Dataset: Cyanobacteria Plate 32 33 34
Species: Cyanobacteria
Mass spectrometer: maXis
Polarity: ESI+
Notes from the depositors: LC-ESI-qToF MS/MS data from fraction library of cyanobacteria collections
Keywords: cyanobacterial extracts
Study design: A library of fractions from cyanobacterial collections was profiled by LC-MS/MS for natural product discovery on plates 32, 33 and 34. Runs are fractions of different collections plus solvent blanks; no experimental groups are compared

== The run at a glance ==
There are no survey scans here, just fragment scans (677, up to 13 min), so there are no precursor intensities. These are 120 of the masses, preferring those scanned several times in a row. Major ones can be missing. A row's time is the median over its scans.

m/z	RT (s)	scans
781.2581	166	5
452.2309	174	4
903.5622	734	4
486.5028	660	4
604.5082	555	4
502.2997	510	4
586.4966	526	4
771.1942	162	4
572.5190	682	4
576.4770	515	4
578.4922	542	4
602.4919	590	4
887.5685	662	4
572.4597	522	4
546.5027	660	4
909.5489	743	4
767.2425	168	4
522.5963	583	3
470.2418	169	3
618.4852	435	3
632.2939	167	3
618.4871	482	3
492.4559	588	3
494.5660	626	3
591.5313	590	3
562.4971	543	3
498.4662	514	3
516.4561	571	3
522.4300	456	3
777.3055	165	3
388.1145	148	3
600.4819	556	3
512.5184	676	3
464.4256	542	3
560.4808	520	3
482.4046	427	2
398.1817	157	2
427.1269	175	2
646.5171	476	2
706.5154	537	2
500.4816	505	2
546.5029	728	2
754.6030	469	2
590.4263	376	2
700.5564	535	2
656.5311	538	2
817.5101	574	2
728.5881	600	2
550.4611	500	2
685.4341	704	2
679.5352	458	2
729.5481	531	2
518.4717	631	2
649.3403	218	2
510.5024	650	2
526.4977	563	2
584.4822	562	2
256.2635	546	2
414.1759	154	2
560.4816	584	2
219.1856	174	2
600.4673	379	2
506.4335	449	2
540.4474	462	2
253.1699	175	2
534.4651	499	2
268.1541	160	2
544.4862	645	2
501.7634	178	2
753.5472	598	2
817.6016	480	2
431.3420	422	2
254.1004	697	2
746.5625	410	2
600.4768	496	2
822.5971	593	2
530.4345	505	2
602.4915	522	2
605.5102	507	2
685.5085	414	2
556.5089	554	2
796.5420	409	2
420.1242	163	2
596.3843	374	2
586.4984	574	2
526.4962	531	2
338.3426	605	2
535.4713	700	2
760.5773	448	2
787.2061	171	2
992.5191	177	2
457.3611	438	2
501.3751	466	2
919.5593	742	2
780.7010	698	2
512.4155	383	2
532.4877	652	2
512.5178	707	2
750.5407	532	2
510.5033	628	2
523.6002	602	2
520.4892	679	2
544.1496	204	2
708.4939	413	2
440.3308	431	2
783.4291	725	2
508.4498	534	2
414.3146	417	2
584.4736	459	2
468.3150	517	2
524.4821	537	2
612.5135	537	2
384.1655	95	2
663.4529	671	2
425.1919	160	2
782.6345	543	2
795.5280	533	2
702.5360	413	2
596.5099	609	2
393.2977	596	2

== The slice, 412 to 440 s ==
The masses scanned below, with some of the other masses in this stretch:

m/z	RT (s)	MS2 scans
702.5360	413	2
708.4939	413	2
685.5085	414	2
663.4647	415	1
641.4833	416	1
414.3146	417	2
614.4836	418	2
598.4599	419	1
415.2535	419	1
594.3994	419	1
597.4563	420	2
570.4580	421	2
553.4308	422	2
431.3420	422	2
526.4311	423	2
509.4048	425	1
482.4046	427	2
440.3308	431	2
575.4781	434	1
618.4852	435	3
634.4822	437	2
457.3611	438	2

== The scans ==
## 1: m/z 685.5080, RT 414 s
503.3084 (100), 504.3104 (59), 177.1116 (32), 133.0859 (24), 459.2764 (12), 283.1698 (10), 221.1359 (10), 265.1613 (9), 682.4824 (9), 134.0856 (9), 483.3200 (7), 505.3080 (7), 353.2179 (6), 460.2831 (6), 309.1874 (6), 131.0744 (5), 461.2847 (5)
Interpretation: Tentative composition C35H73O12+. Another ion of the same compound would help confirm this. Estimated probability 0.79.
Peaks:
  503.3084 C22H47O12+
  353.2179 C16H33O8+
  283.1698 C19H23O2+
  177.1116 C8H17O4+
  133.0859 C6H13O3+

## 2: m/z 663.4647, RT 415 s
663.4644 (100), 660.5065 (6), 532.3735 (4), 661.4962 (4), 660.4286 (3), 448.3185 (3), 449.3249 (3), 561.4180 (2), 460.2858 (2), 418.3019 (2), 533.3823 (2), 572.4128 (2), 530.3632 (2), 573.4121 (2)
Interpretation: Ion formula C33H68NaO11+; adduct and structure open. Another ion of the same compound would help confirm this.

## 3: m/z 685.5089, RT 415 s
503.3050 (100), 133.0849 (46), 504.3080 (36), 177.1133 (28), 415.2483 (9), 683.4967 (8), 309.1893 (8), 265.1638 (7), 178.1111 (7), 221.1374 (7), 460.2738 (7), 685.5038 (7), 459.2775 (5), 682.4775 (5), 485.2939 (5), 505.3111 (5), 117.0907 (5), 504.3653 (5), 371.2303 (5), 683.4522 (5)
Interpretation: Likely formula C35H72O12 ([M+H]+, ion C35H73O12+). Estimated probability 0.85. Class: Organooxygen compounds.
Chance of each structure for C35H72O12 [M+H]+:
  0.13 CCCCCCCCCCCCCOCCOCCOCCOCCOCCOCCOCCOCCOCCOCCOCCO
  0.08 CCCCCCCCCCCC(C)OCCOCCOCCOCCOCCOCCOCCOCCOCCOCCOCCO (in silico)
  0.79 none of these
Peaks:
  503.3050 C22H47O12+
  485.2939 C22H45O11+
  459.2775 C20H43O11+
  309.1893 C14H29O7+
  265.1638 C12H25O6+
  221.1374 C10H21O5+
  133.0849 C6H13O3+
  117.0907 C6H13O2+

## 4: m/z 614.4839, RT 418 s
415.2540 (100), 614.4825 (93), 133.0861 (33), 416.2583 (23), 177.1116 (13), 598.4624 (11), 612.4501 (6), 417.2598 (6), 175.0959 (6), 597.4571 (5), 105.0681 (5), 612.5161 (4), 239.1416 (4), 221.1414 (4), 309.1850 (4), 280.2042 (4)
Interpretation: Likely formula C31H64O10 ([M+NH4]+, ion C31H68NO10+). Estimated probability 0.81.
Chance of each structure for C31H64O10 [M+NH4]+:
  0.05 CCCCCCCCCCCCCOCCOCCOCCOCCOCCOCCOCCOCCOCCO
  0.05 CCCCCCCC(CCCCC)OCCOCCOCCOCCOCCOCCOCCOCCOCCO
  0.03 CCCCCCCCCCCC(C)OCCOCCOCCOCCOCCOCCOCCOCCOCCO (in silico)
  0.87 none of these
Peaks:
  614.4825 C31H68NO10+ (precursor)
  597.4571 C31H65O10+ (loss of NH3)
  415.2540 C18H39O10+
  280.2042 C20H26N+
  239.1416 C17H19O+
  177.1116 C8H17O4+
  175.0959 C8H15O4+
  133.0861 C6H13O3+

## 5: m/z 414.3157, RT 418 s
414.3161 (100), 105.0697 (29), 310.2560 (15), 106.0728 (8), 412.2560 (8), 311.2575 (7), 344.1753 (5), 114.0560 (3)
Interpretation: Tentative composition C30H40N+. Another ion of the same compound would help confirm this.

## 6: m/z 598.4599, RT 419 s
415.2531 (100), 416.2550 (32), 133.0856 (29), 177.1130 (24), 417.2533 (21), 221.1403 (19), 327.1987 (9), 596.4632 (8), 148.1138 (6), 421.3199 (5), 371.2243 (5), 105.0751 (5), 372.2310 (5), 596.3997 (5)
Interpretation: Likely formula C31H64O10 ([M+H]+, ion C31H65O10+). What was isolated is the M+1 isotope of that ion. Estimated probability 0.83.

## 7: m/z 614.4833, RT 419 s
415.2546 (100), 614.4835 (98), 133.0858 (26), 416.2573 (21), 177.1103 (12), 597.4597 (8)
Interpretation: Likely formula C31H64O10 ([M+NH4]+, ion C31H68NO10+). Estimated probability 0.83.
Chance of each structure for C31H64O10 [M+NH4]+:
  0.05 CCCCCCCCCCCCCOCCOCCOCCOCCOCCOCCOCCOCCOCCO
  0.05 CCCCCCCC(CCCCC)OCCOCCOCCOCCOCCOCCOCCOCCOCCO
  0.03 CCCCCCCCCCCC(C)OCCOCCOCCOCCOCCOCCOCCOCCOCCO (in silico)
  0.87 none of these
Peaks:
  614.4835 C31H68NO10+ (precursor)
  597.4597 C31H65O10+ (loss of NH3)
  415.2546 C18H39O10+
  133.0858 C6H13O3+

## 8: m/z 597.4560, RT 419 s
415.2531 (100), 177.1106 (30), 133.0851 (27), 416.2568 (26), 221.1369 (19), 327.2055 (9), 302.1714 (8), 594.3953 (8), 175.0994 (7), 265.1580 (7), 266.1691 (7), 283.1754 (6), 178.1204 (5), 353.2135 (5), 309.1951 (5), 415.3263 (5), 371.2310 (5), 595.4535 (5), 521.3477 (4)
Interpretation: Appears at about the same time as scan 4, and together they fit one molecule, C31H64O10, as [M+NH4]+ there and [M+H]+ here. That would make the ion C31H65O10+.
Peaks:
  415.2531 C18H39O10+
  283.1754 C12H27O7+
  265.1580 C19H21O+
  221.1369 C10H21O5+
  133.0851 C6H13O3+

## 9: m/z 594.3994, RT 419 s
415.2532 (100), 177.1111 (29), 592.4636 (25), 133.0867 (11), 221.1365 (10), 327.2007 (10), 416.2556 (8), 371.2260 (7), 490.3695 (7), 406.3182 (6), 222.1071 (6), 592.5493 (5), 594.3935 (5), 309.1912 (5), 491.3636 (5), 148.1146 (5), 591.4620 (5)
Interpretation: Tentative composition C33H56NO8+. This scan alone may not settle the call.

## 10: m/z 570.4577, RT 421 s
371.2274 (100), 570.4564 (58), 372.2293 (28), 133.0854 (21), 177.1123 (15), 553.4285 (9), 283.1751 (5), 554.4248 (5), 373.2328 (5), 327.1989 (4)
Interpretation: Tentative composition C29H64NO9+. Estimated probability 0.65.
Chance of each structure for C29H60O9 [M+NH4]+:
  0.26 CCCCCCCCCCCC(C)OCCOCCOCCOCCOCCOCCOCCOCCO
  0.03 CCCCCCCCCCC(CC)OCCOCCOCCOCCOCCOCCOCCOCCO (in silico)
  0.71 none of these
Peaks:
  570.4564 C29H64NO9+ (precursor)
  554.4248 C28H60NO9+ (loss of CH4)
  553.4285 C29H61O9+ (loss of NH3)
  371.2274 C16H35O9+
  327.1989 C14H31O8+
  283.1751 C12H27O7+
  177.1123 C8H17O4+
  133.0854 C6H13O3+

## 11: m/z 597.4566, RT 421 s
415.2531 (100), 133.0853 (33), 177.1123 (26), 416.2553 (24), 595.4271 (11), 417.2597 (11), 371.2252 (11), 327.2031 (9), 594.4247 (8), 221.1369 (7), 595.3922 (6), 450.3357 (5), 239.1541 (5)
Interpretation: Elutes with scan 4, and together they fit one molecule, C31H64O10, as [M+NH4]+ there and [M+H]+ here. That would make the ion C31H65O10+.
Chance of each structure for C31H64O10 [M+H]+:
  0.07 CCCCCCCCCCCC(C)OCCOCCOCCOCCOCCOCCOCCOCCOCCO (in silico)
  0.06 CCCCCCCCCCCCCOCCOCCOCCOCCOCCOCCOCCOCCOCCO
  0.04 CCCCCCCC(CCCCC)OCCOCCOCCOCCOCCOCCOCCOCCOCCO
  0.83 none of these
Peaks:
  415.2531 C18H39O10+
  371.2252 C16H35O9+
  327.2031 C14H31O8+
  221.1369 C10H21O5+
  177.1123 C8H17O4+
  133.0853 C6H13O3+

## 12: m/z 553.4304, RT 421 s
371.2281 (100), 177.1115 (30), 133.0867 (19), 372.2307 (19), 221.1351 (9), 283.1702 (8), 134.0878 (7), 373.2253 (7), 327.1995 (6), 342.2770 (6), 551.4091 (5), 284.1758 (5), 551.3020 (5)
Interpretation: Tentative composition C29H61O9+. Estimated probability 0.69. Class: Organooxygen compounds.
Chance of each structure for C29H60O9 [M+H]+:
  0.22 CCCCCCCCCCCC(C)OCCOCCOCCOCCOCCOCCOCCOCCO
  0.78 none of these
Peaks:
  371.2281 C16H35O9+
  327.1995 C14H31O8+
  177.1115 C8H17O4+
  133.0867 C6H13O3+

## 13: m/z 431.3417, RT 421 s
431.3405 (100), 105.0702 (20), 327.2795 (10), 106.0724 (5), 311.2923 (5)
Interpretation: Tentative composition C30H43N2+. Estimated probability 0.87.
Peaks:
  431.3405 C30H43N2+ (precursor)
  327.2795 C22H35N2+
  105.0702 C8H9+

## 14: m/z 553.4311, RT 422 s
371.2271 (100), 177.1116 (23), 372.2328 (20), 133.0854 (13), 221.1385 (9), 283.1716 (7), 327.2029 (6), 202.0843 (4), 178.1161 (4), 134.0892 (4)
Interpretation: Tentative composition C29H61O9+. Estimated probability 0.69. Class: Organooxygen compounds.
Chance of each structure for C29H60O9 [M+H]+:
  0.22 CCCCCCCCCCCC(C)OCCOCCOCCOCCOCCOCCOCCOCCO
  0.78 none of these
Peaks:
  371.2271 C16H35O9+
  327.2029 C14H31O8+
  221.1385 C10H21O5+
  177.1116 C8H17O4+
  133.0854 C6H13O3+

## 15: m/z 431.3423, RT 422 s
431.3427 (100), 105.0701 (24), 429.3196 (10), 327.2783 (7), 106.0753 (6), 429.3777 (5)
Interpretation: Tentative composition C30H43N2+. Estimated probability 0.79.
Peaks:
  431.3427 C30H43N2+ (precursor)
  327.2783 C22H35N2+
  105.0701 C8H9+

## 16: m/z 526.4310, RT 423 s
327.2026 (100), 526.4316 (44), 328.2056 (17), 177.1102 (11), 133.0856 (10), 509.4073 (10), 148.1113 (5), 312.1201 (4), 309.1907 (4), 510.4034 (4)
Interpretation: Likely formula C27H56O8 ([M+NH4]+, ion C27H60NO8+). Estimated probability 0.77.
Chance of each structure for C27H56O8 [M+NH4]+:
  0.07 CCCCCCCCCCCC(C)OCCOCCOCCOCCOCCOCCOCCO (in silico)
  0.03 CCCCC(CCCC)(CCCC)OCCOCCOCCOCCOCCOCCOCCO
  0.03 CCCCCCC(CCCCCC)OCCOCCOCCOCCOCCOCCOCCO (in silico)
  0.03 CCCCCCCCCCC(CC)OCCOCCOCCOCCOCCOCCOCCO (in silico)
  0.84 none of these
Peaks:
  526.4316 C27H60NO8+ (precursor)
  509.4073 C27H57O8+ (loss of NH3)
  327.2026 C14H31O8+

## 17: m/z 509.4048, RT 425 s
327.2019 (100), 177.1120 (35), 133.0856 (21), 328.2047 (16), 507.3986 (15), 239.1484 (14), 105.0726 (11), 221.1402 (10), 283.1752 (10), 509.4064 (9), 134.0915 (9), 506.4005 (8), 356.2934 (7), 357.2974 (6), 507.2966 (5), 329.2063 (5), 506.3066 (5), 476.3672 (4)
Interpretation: Comes out with scan 16, and the two masses fit one molecule, C27H56O8, as [M+NH4]+ there and [M+H]+ here. That would make the ion C27H57O8+.
Peaks:
  509.4064 C27H57O8+ (precursor)
  327.2019 C14H31O8+
  283.1752 C12H27O7+
  239.1484 C10H23O6+

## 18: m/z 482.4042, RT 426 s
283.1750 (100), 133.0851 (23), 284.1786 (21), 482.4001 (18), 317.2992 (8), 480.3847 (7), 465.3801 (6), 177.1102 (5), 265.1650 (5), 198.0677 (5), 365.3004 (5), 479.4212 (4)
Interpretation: Likely formula C25H52O7 ([M+NH4]+, ion C25H56NO7+). Estimated probability 0.94. Class: Organooxygen compounds.
Peaks:
  482.4001 C25H56NO7+ (precursor)
  465.3801 C25H53O7+ (loss of NH3)
  283.1750 C12H27O7+
  265.1650 C12H25O6+

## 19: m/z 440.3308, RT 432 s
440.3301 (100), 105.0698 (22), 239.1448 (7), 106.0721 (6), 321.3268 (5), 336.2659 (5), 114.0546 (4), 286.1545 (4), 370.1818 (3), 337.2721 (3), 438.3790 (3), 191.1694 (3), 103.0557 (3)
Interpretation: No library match. No formula scored well. Low-mass fragments fit 114.0546 C5H8NO2+, 105.0698 C8H9+.

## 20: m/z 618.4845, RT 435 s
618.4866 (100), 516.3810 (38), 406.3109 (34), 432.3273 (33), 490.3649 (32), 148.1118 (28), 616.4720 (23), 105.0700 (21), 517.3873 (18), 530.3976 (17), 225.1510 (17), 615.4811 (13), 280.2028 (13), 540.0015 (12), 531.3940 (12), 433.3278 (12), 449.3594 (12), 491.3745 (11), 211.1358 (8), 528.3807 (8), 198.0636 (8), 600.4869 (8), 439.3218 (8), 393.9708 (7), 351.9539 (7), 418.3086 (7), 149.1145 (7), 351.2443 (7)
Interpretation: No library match. No formula scored well. Low-mass fragments fit 148.1118 C10H14N+, 105.0700 C8H9+.

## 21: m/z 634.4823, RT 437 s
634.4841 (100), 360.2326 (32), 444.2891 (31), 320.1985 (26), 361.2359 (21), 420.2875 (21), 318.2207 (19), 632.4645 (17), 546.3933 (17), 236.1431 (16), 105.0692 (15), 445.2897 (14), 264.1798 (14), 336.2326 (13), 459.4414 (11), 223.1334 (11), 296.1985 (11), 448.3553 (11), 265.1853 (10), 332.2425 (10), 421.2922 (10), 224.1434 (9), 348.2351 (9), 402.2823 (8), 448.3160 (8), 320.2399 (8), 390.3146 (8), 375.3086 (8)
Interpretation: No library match. No formula scored well. Low-mass fragments fit 105.0692 C8H9+.

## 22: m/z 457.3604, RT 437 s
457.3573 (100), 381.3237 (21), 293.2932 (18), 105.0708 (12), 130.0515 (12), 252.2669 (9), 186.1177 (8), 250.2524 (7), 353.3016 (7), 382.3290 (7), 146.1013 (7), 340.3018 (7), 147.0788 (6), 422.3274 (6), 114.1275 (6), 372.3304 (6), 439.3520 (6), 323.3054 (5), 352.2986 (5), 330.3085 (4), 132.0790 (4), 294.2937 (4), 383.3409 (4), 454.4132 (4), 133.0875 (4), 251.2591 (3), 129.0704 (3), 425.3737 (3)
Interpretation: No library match. No formula scored well. Low-mass fragments fit 129.0704 C10H9+, 114.1275 C7H16N+, 105.0708 C8H9+.

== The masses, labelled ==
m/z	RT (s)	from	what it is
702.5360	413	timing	probably [M+NH4]+ of the molecule that gives 685.5085 (C35H72O12), in a PEG-type series, so probably a contaminant
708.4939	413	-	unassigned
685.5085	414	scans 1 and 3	probably C35H72O12 [M+H]+, in a PEG-type series, so probably a contaminant
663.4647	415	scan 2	probably C33H68NaO11+
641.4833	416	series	likely a PEG-type polymer or detergent, in a series with steps of C2H4O
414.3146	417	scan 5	tentatively C30H40N+
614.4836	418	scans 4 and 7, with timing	probably [M+NH4]+ of the molecule that gives 597.4563 (C31H64O10), in a PEG-type series, so probably a contaminant
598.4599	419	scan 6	perhaps an isotope peak of C31H65O10+
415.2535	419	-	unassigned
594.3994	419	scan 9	tentatively C33H56NO8+
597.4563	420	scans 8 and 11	probably C31H64O10 [M+H]+, in a PEG-type series, so probably a contaminant
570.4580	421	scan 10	tentatively C29H64NO9+
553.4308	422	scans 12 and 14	tentatively C29H61O9+, in a PEG-type series, so probably a contaminant
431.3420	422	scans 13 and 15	tentatively C30H43N2+
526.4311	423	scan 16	probably C27H56O8 [M+NH4]+
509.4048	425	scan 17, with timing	probably [M+H]+ of the molecule that gives 526.4311 (C27H56O8)
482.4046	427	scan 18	probably C25H52O7 [M+NH4]+
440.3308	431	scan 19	unassigned
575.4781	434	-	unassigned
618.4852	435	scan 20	unassigned
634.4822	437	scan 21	unassigned
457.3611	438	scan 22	unassigned

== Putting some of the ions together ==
- At 414 s, 2 masses probably come from one molecule, C35H72O12, in a PEG-type series, so probably a contaminant: 685.5085 [M+H]+ and 702.5360 [M+NH4]+.
- At 420 s, 2 masses probably come from one molecule, C31H64O10, in a PEG-type series, so probably a contaminant: 597.4563 [M+H]+ and 614.4836 [M+NH4]+.
- At 423 s, 2 masses probably come from one molecule, C27H56O8: 526.4311 [M+NH4]+ and 509.4048 [M+H]+.